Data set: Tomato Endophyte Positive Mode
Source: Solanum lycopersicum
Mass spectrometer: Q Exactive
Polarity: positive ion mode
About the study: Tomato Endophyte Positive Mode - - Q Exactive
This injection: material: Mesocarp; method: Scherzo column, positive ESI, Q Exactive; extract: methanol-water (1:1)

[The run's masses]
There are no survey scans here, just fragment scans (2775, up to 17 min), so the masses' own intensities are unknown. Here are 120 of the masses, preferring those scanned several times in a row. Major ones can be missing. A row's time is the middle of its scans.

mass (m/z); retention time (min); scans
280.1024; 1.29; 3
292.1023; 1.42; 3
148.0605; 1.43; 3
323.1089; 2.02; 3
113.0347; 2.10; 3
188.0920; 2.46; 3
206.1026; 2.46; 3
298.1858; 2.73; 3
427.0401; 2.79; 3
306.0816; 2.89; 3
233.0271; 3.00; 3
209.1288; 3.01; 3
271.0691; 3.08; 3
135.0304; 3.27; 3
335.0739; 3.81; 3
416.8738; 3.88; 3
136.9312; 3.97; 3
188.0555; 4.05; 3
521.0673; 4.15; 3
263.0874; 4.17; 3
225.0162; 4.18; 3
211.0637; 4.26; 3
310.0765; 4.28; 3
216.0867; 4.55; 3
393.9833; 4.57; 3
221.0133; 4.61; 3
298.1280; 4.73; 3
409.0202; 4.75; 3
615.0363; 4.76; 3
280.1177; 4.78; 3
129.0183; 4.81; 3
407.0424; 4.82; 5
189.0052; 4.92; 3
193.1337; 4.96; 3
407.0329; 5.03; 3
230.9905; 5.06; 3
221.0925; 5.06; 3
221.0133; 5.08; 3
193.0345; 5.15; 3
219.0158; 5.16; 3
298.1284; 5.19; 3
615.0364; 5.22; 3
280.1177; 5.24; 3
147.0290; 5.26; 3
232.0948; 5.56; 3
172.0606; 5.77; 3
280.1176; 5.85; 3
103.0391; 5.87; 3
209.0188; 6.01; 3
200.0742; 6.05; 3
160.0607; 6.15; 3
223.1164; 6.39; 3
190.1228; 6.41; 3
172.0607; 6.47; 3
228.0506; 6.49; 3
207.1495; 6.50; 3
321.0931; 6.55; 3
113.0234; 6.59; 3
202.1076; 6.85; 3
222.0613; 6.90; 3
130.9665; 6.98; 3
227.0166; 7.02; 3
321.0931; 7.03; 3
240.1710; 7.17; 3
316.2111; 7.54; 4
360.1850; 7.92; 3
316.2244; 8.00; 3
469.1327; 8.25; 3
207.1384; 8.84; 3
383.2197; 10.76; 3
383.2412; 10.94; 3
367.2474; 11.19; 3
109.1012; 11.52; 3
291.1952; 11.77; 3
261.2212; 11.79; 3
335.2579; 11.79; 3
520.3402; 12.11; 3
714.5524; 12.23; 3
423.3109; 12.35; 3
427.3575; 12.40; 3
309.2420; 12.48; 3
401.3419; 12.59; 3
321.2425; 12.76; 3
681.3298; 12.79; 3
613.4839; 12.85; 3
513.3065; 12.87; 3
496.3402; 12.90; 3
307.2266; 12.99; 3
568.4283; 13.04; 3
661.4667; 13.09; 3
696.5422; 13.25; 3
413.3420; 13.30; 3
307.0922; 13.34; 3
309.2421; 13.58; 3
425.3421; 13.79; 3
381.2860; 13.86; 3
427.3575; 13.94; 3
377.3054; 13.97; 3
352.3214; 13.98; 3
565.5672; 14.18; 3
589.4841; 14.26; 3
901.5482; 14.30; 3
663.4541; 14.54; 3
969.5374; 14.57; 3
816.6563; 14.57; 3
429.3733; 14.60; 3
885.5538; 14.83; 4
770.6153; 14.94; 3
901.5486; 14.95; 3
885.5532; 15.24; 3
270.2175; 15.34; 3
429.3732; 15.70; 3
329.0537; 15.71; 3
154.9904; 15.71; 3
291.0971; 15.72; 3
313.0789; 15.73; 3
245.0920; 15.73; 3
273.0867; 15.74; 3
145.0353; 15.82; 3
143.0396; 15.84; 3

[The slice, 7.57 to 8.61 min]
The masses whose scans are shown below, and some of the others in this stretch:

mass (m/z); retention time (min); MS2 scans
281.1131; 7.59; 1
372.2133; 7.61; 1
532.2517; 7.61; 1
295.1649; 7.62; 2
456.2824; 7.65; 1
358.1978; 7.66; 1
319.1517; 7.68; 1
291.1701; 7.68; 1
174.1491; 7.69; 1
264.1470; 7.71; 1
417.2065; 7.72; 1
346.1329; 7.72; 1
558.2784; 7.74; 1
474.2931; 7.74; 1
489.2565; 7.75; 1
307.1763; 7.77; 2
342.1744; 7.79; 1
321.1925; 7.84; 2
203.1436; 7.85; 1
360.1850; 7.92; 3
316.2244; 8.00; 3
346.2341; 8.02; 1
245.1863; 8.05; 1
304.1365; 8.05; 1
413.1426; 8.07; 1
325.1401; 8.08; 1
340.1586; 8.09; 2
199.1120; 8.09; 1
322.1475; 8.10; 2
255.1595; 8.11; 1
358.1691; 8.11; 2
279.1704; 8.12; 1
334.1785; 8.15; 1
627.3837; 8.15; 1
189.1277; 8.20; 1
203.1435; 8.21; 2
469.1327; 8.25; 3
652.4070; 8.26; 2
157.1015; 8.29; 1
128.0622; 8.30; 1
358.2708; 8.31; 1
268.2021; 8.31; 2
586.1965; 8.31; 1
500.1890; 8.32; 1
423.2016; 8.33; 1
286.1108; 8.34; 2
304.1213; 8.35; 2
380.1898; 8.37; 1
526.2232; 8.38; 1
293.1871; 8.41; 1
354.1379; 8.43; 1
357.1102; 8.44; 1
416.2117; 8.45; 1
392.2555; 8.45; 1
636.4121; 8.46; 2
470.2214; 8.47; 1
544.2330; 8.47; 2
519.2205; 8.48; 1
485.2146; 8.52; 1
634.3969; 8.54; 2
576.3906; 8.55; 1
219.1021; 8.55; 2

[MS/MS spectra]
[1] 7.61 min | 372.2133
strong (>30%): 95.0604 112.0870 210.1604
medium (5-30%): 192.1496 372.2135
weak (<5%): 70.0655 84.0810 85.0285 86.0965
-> Likely formula C17H29N3O6 ([M+H]+, ion C17H30N3O6+). Estimated probability 0.80.
Fragment ions:
  m/z 95.0604 C5H7N2+
  m/z 112.0870 C5H10N3+
  m/z 192.1496 C11H18N3+
  m/z 210.1604 C11H20N3O+
  m/z 372.2135 C17H30N3O6+ precursor
Ranked candidates for C17H29N3O6 [M+H]+:
  CCCCCC(=O)NCCc1cncn1C1OC(CO)C(O)C(O)C1O (in silico): 0.13
  not listed: 0.87

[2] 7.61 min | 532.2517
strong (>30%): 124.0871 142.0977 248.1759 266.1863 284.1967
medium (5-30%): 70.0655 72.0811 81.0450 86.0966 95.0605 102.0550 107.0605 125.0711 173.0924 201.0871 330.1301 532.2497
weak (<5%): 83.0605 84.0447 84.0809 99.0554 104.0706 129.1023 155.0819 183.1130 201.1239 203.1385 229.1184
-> Best ion formula, uncertain: C23H38N3O11+. Estimated probability 0.60.
Fragment ions:
  m/z 70.0655 C4H8N+
  m/z 72.0811 C4H10N+
  m/z 81.0450 C4H5N2+
  m/z 84.0447 C4H6NO+
  m/z 86.0966 C5H12N+
  m/z 95.0605 C5H7N2+
  m/z 102.0550 C4H8NO2+
  m/z 107.0605 C6H7N2+
  m/z 124.0871 C6H10N3+
  m/z 125.0711 C6H9N2O+
  m/z 129.1023 C6H13N2O+
  m/z 142.0977 C6H12N3O+
  m/z 173.0924 C7H13N2O3+
  m/z 201.0871 C8H13N2O4+
  m/z 248.1759 C14H22N3O+
  m/z 266.1863 C14H24N3O2+
  m/z 284.1967 C14H26N3O3+
  m/z 330.1301 C13H20N3O7+
  m/z 532.2497 C23H38N3O11+ precursor

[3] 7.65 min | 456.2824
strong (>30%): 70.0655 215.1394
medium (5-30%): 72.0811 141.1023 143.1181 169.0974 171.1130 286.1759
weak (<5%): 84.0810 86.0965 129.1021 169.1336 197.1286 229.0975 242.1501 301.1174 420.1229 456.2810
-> [M+H]+ of C21H37N5O6; a weak lead is CC(N)C(=O)NC(C)C(=O)N1CCCC1C(=O)NC(C(=O)NC(C(=O)O)C(C)C)C(C)C or something close to it. Estimated probability 0.51. Likely class: Polypeptides.
Fragment ions:
  m/z 70.0655 C4H8N+
  m/z 72.0811 C4H10N+
  m/z 141.1023 C7H13N2O+
  m/z 143.1181 C7H15N2O+
  m/z 169.0974 C8H13N2O2+
  m/z 169.1336 C9H17N2O+
  m/z 171.1130 C8H15N2O2+
  m/z 215.1394 C10H19N2O3+
  m/z 286.1759 C13H24N3O4+
  m/z 456.2810 C21H38N5O6+ precursor

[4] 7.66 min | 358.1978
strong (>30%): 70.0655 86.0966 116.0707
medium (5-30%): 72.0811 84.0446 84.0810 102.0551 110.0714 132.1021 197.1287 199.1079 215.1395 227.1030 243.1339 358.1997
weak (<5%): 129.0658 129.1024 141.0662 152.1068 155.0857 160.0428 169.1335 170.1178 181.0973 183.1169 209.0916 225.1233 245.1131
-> Likely formula C16H27N3O6 ([M+H]+, ion C16H28N3O6+). Estimated probability 0.99.
Fragment ions:
  m/z 70.0655 C4H8N+
  m/z 72.0811 C4H10N+
  m/z 84.0446 C4H6NO+
  m/z 84.0810 C5H10N+
  m/z 86.0966 C5H12N+
  m/z 102.0551 C4H8NO2+
  m/z 110.0714 C5H8N3+
  m/z 116.0707 C5H10NO2+
  m/z 129.0658 C5H9N2O2+
  m/z 129.1024 C6H13N2O+
  m/z 132.1021 C6H14NO2+
  m/z 197.1287 C10H17N2O2+
  m/z 199.1079 C9H15N2O3+
  m/z 215.1395 C10H19N2O3+
  m/z 225.1233 C11H17N2O3+
  m/z 227.1030 C10H15N2O4+
  m/z 243.1339 C11H19N2O4+
  m/z 358.1997 C16H28N3O6+ precursor
Ranked candidates for C16H27N3O6 [M+H]+:
  Glu-Leu-Pro, CC(C)CC(NC(=O)C(N)CCC(=O)O)C(=O)N1CCCC1C(=O)O: 0.09
  Ile-Glu-Pro, CCC(C)C(N)C(=O)NC(CCC(=O)O)C(=O)N1CCCC1C(=O)O: 0.05
  Leu-Glu-Pro, CC(C)CC(N)C(=O)NC(CCC(=O)O)C(=O)N1CCCC1C(=O)O: 0.04
  Glu-Ile-Pro, CCC(C)C(NC(=O)C(N)CCC(=O)O)C(=O)N1CCCC1C(=O)O: 0.03
  not listed: 0.79

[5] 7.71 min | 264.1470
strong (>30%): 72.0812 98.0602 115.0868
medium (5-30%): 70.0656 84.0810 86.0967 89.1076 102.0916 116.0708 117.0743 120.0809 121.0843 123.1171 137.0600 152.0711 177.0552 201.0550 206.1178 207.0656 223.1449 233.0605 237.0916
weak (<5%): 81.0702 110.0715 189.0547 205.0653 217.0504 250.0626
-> Fragments with one fitting formula: 123.1171 C9H15+, 120.0809 C8H10N+, 116.0708 C5H10NO2+, 115.0868 C5H11N2O+, 102.0916 C5H12NO+, 98.0602 C5H8NO+, 89.1076 C4H13N2+, 86.0967 C5H12N+, 84.0810 C5H10N+, 72.0812 C4H10N+, 70.0656 C4H8N+. No confident formula. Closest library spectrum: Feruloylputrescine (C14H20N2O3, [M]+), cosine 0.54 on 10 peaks; too weak to name it.

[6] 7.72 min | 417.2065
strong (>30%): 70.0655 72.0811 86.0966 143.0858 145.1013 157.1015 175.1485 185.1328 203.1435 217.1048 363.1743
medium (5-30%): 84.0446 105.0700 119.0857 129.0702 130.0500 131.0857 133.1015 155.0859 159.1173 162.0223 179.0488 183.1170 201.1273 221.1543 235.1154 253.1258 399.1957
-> Losses from the precursor: H2O to 399.1957, 3 H2O to 363.1743. Fragments with one fitting formula: 159.1173 C12H15+, 157.1015 C12H13+, 155.0859 C12H11+, 145.1013 C11H13+, 143.0858 C11H11+, 133.1015 C10H13+, 131.0857 C10H11+, 130.0500 C5H8NO3+, 129.0702 C10H9+, 119.0857 C9H11+, 105.0700 C8H9+, 86.0966 C5H12N+, 84.0446 C4H6NO+, 72.0811 C4H10N+, 70.0655 C4H8N+. Candidate ion formulas, none certain: C19H33N2O6S+, score 0.47. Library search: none.

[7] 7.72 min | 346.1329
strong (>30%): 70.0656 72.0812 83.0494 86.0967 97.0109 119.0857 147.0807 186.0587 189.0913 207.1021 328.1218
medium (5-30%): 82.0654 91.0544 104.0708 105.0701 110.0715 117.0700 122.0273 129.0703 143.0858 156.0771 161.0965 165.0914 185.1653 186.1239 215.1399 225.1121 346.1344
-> Likely formula C15H23NO6S ([M+H]+, ion C15H24NO6S+). This scan alone may not settle the call. Estimated probability 0.85.
Fragment ions:
  m/z 70.0656 C4H8N+
  m/z 72.0812 C4H10N+
  m/z 82.0654 C5H8N+
  m/z 83.0494 C5H7O+
  m/z 86.0967 C5H12N+
  m/z 91.0544 C7H7+
  m/z 97.0109 C5H5S+
  m/z 104.0708 C4H10NO2+
  m/z 105.0701 C8H9+
  m/z 117.0700 C9H9+
  m/z 119.0857 C9H11+
  m/z 122.0273 C3H8NO2S+
  m/z 129.0703 C10H9+
  m/z 143.0858 C11H11+
  m/z 147.0807 C10H11O+
  m/z 161.0965 C11H13O+
  m/z 165.0914 C10H13O2+
  m/z 186.0587 C8H12NO2S+
  m/z 189.0913 C12H13O2+
  m/z 207.1021 C12H15O3+
  m/z 225.1121 C12H17O4+
  m/z 328.1218 C15H22NO5S+ (loss of H2O)
  m/z 346.1344 C15H24NO6S+ precursor

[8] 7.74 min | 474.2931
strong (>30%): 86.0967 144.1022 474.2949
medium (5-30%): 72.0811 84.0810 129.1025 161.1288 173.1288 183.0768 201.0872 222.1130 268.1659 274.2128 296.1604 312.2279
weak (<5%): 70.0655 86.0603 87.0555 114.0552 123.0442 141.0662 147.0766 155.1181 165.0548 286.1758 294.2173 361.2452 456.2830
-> Likely formula C21H39N5O7 ([M+H]+, ion C21H40N5O7+). Estimated probability 0.87.
Fragment ions:
  m/z 70.0655 C4H8N+
  m/z 72.0811 C4H10N+
  m/z 84.0810 C5H10N+
  m/z 86.0967 C5H12N+
  m/z 114.0552 C5H8NO2+
  m/z 129.1025 C6H13N2O+
  m/z 144.1022 C7H14NO2+
  m/z 161.1288 C7H17N2O2+
  m/z 173.1288 C8H17N2O2+
  m/z 183.0768 C8H11N2O3+
  m/z 201.0872 C8H13N2O4+
  m/z 222.1130 C12H16NO3+
  m/z 268.1659 C13H22N3O3+
  m/z 274.2128 C13H28N3O3+
  m/z 286.1758 C13H24N3O4+
  m/z 296.1604 C14H22N3O4+
  m/z 312.2279 C16H30N3O3+
  m/z 474.2949 C21H40N5O7+ precursor

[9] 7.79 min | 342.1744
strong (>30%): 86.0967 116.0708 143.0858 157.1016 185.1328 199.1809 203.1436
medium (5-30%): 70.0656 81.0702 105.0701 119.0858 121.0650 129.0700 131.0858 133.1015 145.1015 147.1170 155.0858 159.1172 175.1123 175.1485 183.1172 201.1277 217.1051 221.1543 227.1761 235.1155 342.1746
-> Best ion formula, uncertain: C17H28NO4S+. Estimated probability 0.54.
Fragment ions:
  m/z 70.0656 C4H8N+
  m/z 81.0702 C6H9+
  m/z 86.0967 C5H12N+
  m/z 105.0701 C8H9+
  m/z 116.0708 C5H10NO2+
  m/z 119.0858 C9H11+
  m/z 121.0650 C8H9O+
  m/z 129.0700 C10H9+
  m/z 131.0858 C10H11+
  m/z 133.1015 C10H13+
  m/z 143.0858 C11H11+
  m/z 145.1015 C11H13+
  m/z 147.1170 C11H15+
  m/z 155.0858 C12H11+
  m/z 157.1016 C12H13+
  m/z 159.1172 C12H15+
  m/z 175.1123 C12H15O+
  m/z 175.1485 C13H19+
  m/z 183.1172 C14H15+
  m/z 185.1328 C14H17+
  m/z 201.1277 C14H17O+
  m/z 203.1436 C14H19O+
  m/z 217.1051 C14H17S+
  m/z 221.1543 C14H21O2+
  m/z 235.1155 C14H19OS+
  m/z 342.1746 C17H28NO4S+ precursor

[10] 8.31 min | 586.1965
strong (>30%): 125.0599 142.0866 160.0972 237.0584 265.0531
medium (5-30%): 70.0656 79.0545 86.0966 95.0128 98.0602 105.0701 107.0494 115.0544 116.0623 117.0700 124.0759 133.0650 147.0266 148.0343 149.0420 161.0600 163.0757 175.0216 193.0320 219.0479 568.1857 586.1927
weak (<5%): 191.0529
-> Fragments with one fitting formula: 160.0972 C7H14NO3+, 142.0866 C7H12NO2+, 125.0599 C7H9O2+, 124.0759 C7H10NO+, 117.0700 C9H9+, 115.0544 C9H7+, 107.0494 C7H7O+, 105.0701 C8H9+, 98.0602 C5H8NO+, 95.0128 C5H3O2+, 86.0966 C5H12N+, 79.0545 C6H7+, 70.0656 C4H8N+. Candidate ion formulas, none certain: C26H36NO12S+, score 0.16. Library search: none.

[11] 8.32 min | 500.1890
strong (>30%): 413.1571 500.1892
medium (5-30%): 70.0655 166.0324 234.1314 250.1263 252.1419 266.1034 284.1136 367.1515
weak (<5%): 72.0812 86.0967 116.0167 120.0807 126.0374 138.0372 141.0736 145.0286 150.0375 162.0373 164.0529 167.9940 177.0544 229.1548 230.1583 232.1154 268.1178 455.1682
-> Fragments with one fitting formula: 86.0967 C5H12N+, 70.0655 C4H8N+. Candidate ion formulas, none certain: C22H34N3O6S2+, score 0.13. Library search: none.

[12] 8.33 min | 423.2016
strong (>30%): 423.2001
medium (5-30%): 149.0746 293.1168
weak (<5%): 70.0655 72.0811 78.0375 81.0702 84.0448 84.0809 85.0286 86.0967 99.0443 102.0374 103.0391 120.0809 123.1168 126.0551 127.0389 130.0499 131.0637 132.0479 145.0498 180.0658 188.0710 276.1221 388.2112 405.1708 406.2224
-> Fragments with one fitting formula: 130.0499 C5H8NO3+, 126.0551 C6H8NO2+, 123.1168 C9H15+, 120.0809 C8H10N+, 103.0391 C4H7O3+, 99.0443 C5H7O2+, 86.0967 C5H12N+, 85.0286 C4H5O2+, 84.0809 C5H10N+, 84.0448 C4H6NO+, 81.0702 C6H9+, 72.0811 C4H10N+, 70.0655 C4H8N+. No confident formula. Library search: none.

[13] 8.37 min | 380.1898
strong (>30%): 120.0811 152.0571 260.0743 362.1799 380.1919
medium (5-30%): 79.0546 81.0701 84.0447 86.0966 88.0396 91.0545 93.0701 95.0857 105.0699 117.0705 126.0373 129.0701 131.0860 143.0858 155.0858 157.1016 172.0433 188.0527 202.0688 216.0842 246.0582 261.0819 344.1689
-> Best ion formula, uncertain: C20H30NO4S+. Estimated probability 0.53.
Fragment ions:
  m/z 79.0546 C6H7+
  m/z 81.0701 C6H9+
  m/z 84.0447 C4H6NO+
  m/z 86.0966 C5H12N+
  m/z 88.0396 C3H6NO2+
  m/z 91.0545 C7H7+
  m/z 93.0701 C7H9+
  m/z 95.0857 C7H11+
  m/z 105.0699 C8H9+
  m/z 117.0705 C9H9+
  m/z 120.0811 C8H10N+
  m/z 126.0373 C6H8NS+
  m/z 129.0701 C10H9+
  m/z 131.0860 C10H11+
  m/z 143.0858 C11H11+
  m/z 155.0858 C12H11+
  m/z 157.1016 C12H13+
  m/z 172.0433 C7H10NO2S+
  m/z 188.0527 C11H10NS+
  m/z 202.0688 C12H12NS+
  m/z 216.0842 C13H14NS+
  m/z 261.0819 C14H15NO2S+•
  m/z 344.1689 C20H26NO2S+ (loss of 2 H2O)
  m/z 362.1799 C20H28NO3S+ (loss of H2O)
  m/z 380.1919 C20H30NO4S+ precursor

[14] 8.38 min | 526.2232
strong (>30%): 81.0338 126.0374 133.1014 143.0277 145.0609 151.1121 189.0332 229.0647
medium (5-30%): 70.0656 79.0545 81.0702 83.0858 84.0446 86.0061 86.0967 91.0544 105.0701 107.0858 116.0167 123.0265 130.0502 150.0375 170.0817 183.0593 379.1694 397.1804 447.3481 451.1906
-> Losses from the precursor: C2H5NO2 to 451.1906, C5H7NO3 to 397.1804. Fragments with one fitting formula: 170.0817 C8H12NO3+, 151.1121 C10H15O+, 145.0609 C5H9N2O3+, 133.1014 C10H13+, 130.0502 C5H8NO3+, 107.0858 C8H11+, 105.0701 C8H9+, 91.0544 C7H7+, 86.0967 C5H12N+, 84.0446 C4H6NO+, 83.0858 C6H11+, 81.0702 C6H9+, 81.0338 C5H5O+, 79.0545 C6H7+, 70.0656 C4H8N+. No confident formula. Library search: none.

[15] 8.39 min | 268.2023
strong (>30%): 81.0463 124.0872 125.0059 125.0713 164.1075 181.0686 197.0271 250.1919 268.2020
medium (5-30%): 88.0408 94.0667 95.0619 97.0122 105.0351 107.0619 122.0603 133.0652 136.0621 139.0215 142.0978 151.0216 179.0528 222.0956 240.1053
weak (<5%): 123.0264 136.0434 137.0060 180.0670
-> Likely formula C14H25N3O2 ([M+H]+, ion C14H26N3O2+).

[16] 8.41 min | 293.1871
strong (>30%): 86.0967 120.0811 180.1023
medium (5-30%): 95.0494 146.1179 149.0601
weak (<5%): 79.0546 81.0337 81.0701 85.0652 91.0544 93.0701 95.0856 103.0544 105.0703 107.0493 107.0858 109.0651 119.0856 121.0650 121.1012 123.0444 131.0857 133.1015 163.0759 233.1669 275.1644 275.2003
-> [M+H]+ of C16H24N2O3; a weak lead is COC(=O)C(Cc1ccccc1)NC(=O)C(N)CC(C)C or something close to it. Estimated probability 0.66.
Fragment ions:
  m/z 81.0701 C6H9+
  m/z 86.0967 C5H12N+
  m/z 95.0494 C6H7O+
  m/z 120.0811 C8H10N+
  m/z 146.1179 C7H16NO2+
  m/z 149.0601 C9H9O2+
  m/z 180.1023 C10H14NO2+

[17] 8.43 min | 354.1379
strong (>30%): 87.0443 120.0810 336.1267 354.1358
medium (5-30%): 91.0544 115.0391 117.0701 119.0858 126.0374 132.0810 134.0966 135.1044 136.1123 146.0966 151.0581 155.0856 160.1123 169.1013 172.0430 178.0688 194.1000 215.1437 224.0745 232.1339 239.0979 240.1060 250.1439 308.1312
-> Likely formula C17H23NO5S ([M+H]+, ion C17H24NO5S+). Estimated probability 0.83.
Fragment ions:
  m/z 87.0443 C4H7O2+
  m/z 91.0544 C7H7+
  m/z 115.0391 C5H7O3+
  m/z 117.0701 C9H9+
  m/z 119.0858 C9H11+
  m/z 120.0810 C8H10N+
  m/z 126.0374 C6H8NS+
  m/z 132.0810 C9H10N+
  m/z 134.0966 C9H12N+
  m/z 135.1044 C9H13N+•
  m/z 136.1123 C9H14N+
  m/z 146.0966 C10H12N+
  m/z 151.0581 C9H11S+
  m/z 155.0856 C12H11+
  m/z 160.1123 C11H14N+
  m/z 169.1013 C13H13+
  m/z 172.0430 C7H10NO2S+
  m/z 178.0688 C10H12NS+
  m/z 194.1000 C11H16NS+
  m/z 215.1437 C15H19O+
  m/z 224.0745 C11H14NO2S+
  m/z 232.1339 C14H18NO2+
  m/z 240.1060 C12H18NO2S+
  m/z 250.1439 C14H20NO3+
  m/z 308.1312 C16H22NO3S+ (loss of CH2O2)
  m/z 336.1267 C17H22NO4S+ (loss of H2O)
  m/z 354.1358 C17H24NO5S+ precursor

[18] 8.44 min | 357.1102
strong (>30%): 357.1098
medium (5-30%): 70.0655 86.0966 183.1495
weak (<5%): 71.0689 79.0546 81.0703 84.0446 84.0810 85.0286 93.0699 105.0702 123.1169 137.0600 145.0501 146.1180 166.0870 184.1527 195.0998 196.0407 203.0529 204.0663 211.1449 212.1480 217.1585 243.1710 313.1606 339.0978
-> Likely formula C13H22N2O6S ([M+Na]+, ion C13H22N2NaO6S+). Estimated probability 0.81. Likely class: Carboxylic acids and derivatives. This ion alone may not settle the call.
Fragment ions:
  m/z 70.0655 C4H8N+
  m/z 79.0546 C6H7+
  m/z 81.0703 C6H9+
  m/z 84.0446 C4H6NO+
  m/z 86.0966 C5H12N+
  m/z 93.0699 C7H9+
  m/z 105.0702 C8H9+
  m/z 137.0600 C8H9O2+
  m/z 146.1180 C7H16NO2+
  m/z 166.0870 C9H12NO2+
  m/z 183.1495 C10H19N2O+
  m/z 196.0407 C7H11NNaO2S+
  m/z 211.1449 C11H19N2O2+
  m/z 339.0978 C13H20N2NaO5S+ (loss of H2O)
  m/z 357.1098 C13H22N2NaO6S+ precursor

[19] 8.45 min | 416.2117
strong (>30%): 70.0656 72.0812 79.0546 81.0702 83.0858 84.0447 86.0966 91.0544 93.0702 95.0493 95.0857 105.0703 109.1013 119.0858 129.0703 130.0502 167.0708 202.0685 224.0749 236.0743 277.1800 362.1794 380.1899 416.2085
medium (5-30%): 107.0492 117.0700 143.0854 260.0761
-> Losses from the precursor: 2 H2O to 380.1899, 3 H2O to 362.1794. Fragments with one fitting formula: 143.0854 C11H11+, 130.0502 C5H8NO3+, 129.0703 C10H9+, 119.0858 C9H11+, 117.0700 C9H9+, 109.1013 C8H13+, 107.0492 C7H7O+, 105.0703 C8H9+, 95.0857 C7H11+, 95.0493 C6H7O+, 93.0702 C7H9+, 91.0544 C7H7+, 86.0966 C5H12N+, 84.0447 C4H6NO+, 83.0858 C6H11+, 81.0702 C6H9+, 79.0546 C6H7+, 72.0812 C4H10N+, 70.0656 C4H8N+. Candidate ion formulas, none certain: C20H34NO6S+, score 0.37. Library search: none.

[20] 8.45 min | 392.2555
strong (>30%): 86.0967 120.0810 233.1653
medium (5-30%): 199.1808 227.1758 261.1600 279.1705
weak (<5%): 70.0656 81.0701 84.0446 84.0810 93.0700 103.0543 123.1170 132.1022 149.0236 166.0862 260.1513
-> [M+H]+ of C21H33N3O4; a weak lead is Leu-Leu-Phe, CC(C)CC(N)C(=O)NC(CC(C)C)C(=O)NC(Cc1ccccc1)C(=O)O or something close to it. Estimated probability 0.52. Likely class: Polypeptides.
Fragment ions:
  m/z 86.0967 C5H12N+
  m/z 120.0810 C8H10N+
  m/z 199.1808 C11H23N2O+
  m/z 227.1758 C12H23N2O2+
  m/z 233.1653 C14H21N2O+
  m/z 261.1600 C15H21N2O2+
  m/z 279.1705 C15H23N2O3+
Ranked candidates for C21H33N3O4 [M+H]+:
  Leu-Leu-Phe, CC(C)CC(N)C(=O)NC(CC(C)C)C(=O)NC(Cc1ccccc1)C(=O)O: 0.21
  Ile-Leu-Phe, CCC(C)C(N)C(=O)NC(CC(C)C)C(=O)NC(Cc1ccccc1)C(=O)O: 0.05
  Leu-Ile-Phe, CCC(C)C(NC(=O)C(N)CC(C)C)C(=O)NC(Cc1ccccc1)C(=O)O: 0.05
  Ile-Ile-Phe, CCC(C)C(N)C(=O)NC(C(=O)NC(Cc1ccccc1)C(=O)O)C(C)CC: 0.04
  not listed: 0.65

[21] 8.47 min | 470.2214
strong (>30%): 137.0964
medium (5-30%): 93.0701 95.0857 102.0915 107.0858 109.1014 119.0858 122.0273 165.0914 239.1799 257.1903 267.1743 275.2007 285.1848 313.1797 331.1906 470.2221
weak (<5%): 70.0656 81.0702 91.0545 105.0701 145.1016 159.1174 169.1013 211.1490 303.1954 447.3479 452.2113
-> Best ion formula, uncertain: C23H36NO7S+. Estimated probability 0.66.
Fragment ions:
  m/z 81.0702 C6H9+
  m/z 93.0701 C7H9+
  m/z 95.0857 C7H11+
  m/z 102.0915 C5H12NO+
  m/z 107.0858 C8H11+
  m/z 109.1014 C8H13+
  m/z 119.0858 C9H11+
  m/z 122.0273 C3H8NO2S+
  m/z 137.0964 C9H13O+
  m/z 165.0914 C10H13O2+
  m/z 239.1799 C18H23+
  m/z 257.1903 C18H25O+
  m/z 267.1743 C19H23O+
  m/z 275.2007 C18H27O2+
  m/z 285.1848 C19H25O2+
  m/z 313.1797 C20H25O3+
  m/z 331.1906 C20H27O4+
  m/z 452.2113 C23H34NO6S+ (loss of H2O)
  m/z 470.2221 C23H36NO7S+ precursor

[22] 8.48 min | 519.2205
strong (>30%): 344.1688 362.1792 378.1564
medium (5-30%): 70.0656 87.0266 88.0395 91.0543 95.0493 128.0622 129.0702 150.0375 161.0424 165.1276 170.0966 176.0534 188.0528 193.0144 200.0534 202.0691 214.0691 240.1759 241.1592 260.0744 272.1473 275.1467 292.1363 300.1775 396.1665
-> Fragments with one fitting formula: 170.0966 C12H12N+, 129.0702 C10H9+, 95.0493 C6H7O+, 91.0543 C7H7+, 88.0395 C3H6NO2+, 70.0656 C4H8N+. No confident formula. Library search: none.

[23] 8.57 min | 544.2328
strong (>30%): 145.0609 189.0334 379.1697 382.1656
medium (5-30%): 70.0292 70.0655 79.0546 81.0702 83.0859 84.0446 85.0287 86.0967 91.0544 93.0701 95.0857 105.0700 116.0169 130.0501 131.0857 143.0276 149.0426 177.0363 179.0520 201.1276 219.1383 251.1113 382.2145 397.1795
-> Fragments with one fitting formula: 145.0609 C5H9N2O3+, 131.0857 C10H11+, 130.0501 C5H8NO3+, 105.0700 C8H9+, 95.0857 C7H11+, 93.0701 C7H9+, 91.0544 C7H7+, 86.0967 C5H12N+, 85.0287 C4H5O2+, 84.0446 C4H6NO+, 83.0859 C6H11+, 81.0702 C6H9+, 79.0546 C6H7+, 70.0655 C4H8N+, 70.0292 C3H4NO+. Candidate ion formulas, none certain: C24H38N3O9S+, score 0.11. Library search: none.

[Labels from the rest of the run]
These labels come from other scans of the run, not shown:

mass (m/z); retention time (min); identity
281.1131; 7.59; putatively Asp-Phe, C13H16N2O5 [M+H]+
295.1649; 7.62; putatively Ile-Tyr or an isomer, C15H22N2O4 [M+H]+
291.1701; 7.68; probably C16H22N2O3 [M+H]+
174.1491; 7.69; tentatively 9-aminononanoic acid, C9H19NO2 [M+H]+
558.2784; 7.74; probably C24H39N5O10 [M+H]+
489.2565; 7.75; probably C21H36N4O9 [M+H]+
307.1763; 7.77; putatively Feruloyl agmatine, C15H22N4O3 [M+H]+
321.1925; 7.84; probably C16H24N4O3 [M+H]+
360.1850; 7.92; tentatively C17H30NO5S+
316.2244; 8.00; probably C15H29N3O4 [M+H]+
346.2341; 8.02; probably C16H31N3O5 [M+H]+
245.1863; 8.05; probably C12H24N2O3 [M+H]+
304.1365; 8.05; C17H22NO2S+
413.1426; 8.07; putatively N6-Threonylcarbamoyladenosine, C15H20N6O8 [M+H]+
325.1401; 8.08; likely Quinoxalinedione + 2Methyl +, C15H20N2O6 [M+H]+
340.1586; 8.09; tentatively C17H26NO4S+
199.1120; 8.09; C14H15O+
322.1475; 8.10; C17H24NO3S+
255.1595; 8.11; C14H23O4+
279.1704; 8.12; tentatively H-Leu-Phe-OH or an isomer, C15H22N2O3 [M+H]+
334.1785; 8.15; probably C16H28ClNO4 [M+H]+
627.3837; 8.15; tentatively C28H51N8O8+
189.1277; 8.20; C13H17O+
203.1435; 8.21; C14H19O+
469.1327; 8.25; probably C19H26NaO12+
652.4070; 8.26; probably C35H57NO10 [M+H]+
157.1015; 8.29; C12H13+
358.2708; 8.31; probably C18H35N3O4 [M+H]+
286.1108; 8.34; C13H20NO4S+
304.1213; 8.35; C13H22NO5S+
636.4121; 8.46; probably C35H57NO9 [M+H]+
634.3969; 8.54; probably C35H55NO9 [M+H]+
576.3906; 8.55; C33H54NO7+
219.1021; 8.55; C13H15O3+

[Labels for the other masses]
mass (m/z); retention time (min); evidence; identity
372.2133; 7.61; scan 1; probably C17H29N3O6 [M+H]+
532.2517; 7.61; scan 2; tentatively C23H38N3O11+
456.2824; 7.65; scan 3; tentatively CC(N)C(=O)NC(C)C(=O)N1CCCC1C(=O)NC(C(=O)NC(C(=O)O)C(C)C)C(C)C or an isomer, C21H37N5O6 [M+H]+
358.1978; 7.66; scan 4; probably C16H27N3O6 [M+H]+
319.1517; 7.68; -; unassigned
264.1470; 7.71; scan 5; unassigned
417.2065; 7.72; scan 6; unassigned
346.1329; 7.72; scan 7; probably C15H23NO6S [M+H]+
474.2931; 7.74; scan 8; probably C21H39N5O7 [M+H]+
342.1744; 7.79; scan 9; tentatively C17H28NO4S+
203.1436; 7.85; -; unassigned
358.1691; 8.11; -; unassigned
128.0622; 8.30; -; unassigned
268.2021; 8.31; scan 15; probably C14H25N3O2 [M+H]+
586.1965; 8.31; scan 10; unassigned
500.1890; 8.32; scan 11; unassigned
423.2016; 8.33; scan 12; unassigned
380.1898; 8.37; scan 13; tentatively C20H30NO4S+
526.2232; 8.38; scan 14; unassigned
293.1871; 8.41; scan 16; tentatively COC(=O)C(Cc1ccccc1)NC(=O)C(N)CC(C)C or an isomer, C16H24N2O3 [M+H]+
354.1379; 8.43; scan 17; probably C17H23NO5S [M+H]+
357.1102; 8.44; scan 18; probably C13H22N2O6S [M+Na]+
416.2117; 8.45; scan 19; unassigned
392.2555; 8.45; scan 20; tentatively Leu-Leu-Phe or an isomer, C21H33N3O4 [M+H]+
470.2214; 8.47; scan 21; tentatively C23H36NO7S+
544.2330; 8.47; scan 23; unassigned
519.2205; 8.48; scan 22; unassigned
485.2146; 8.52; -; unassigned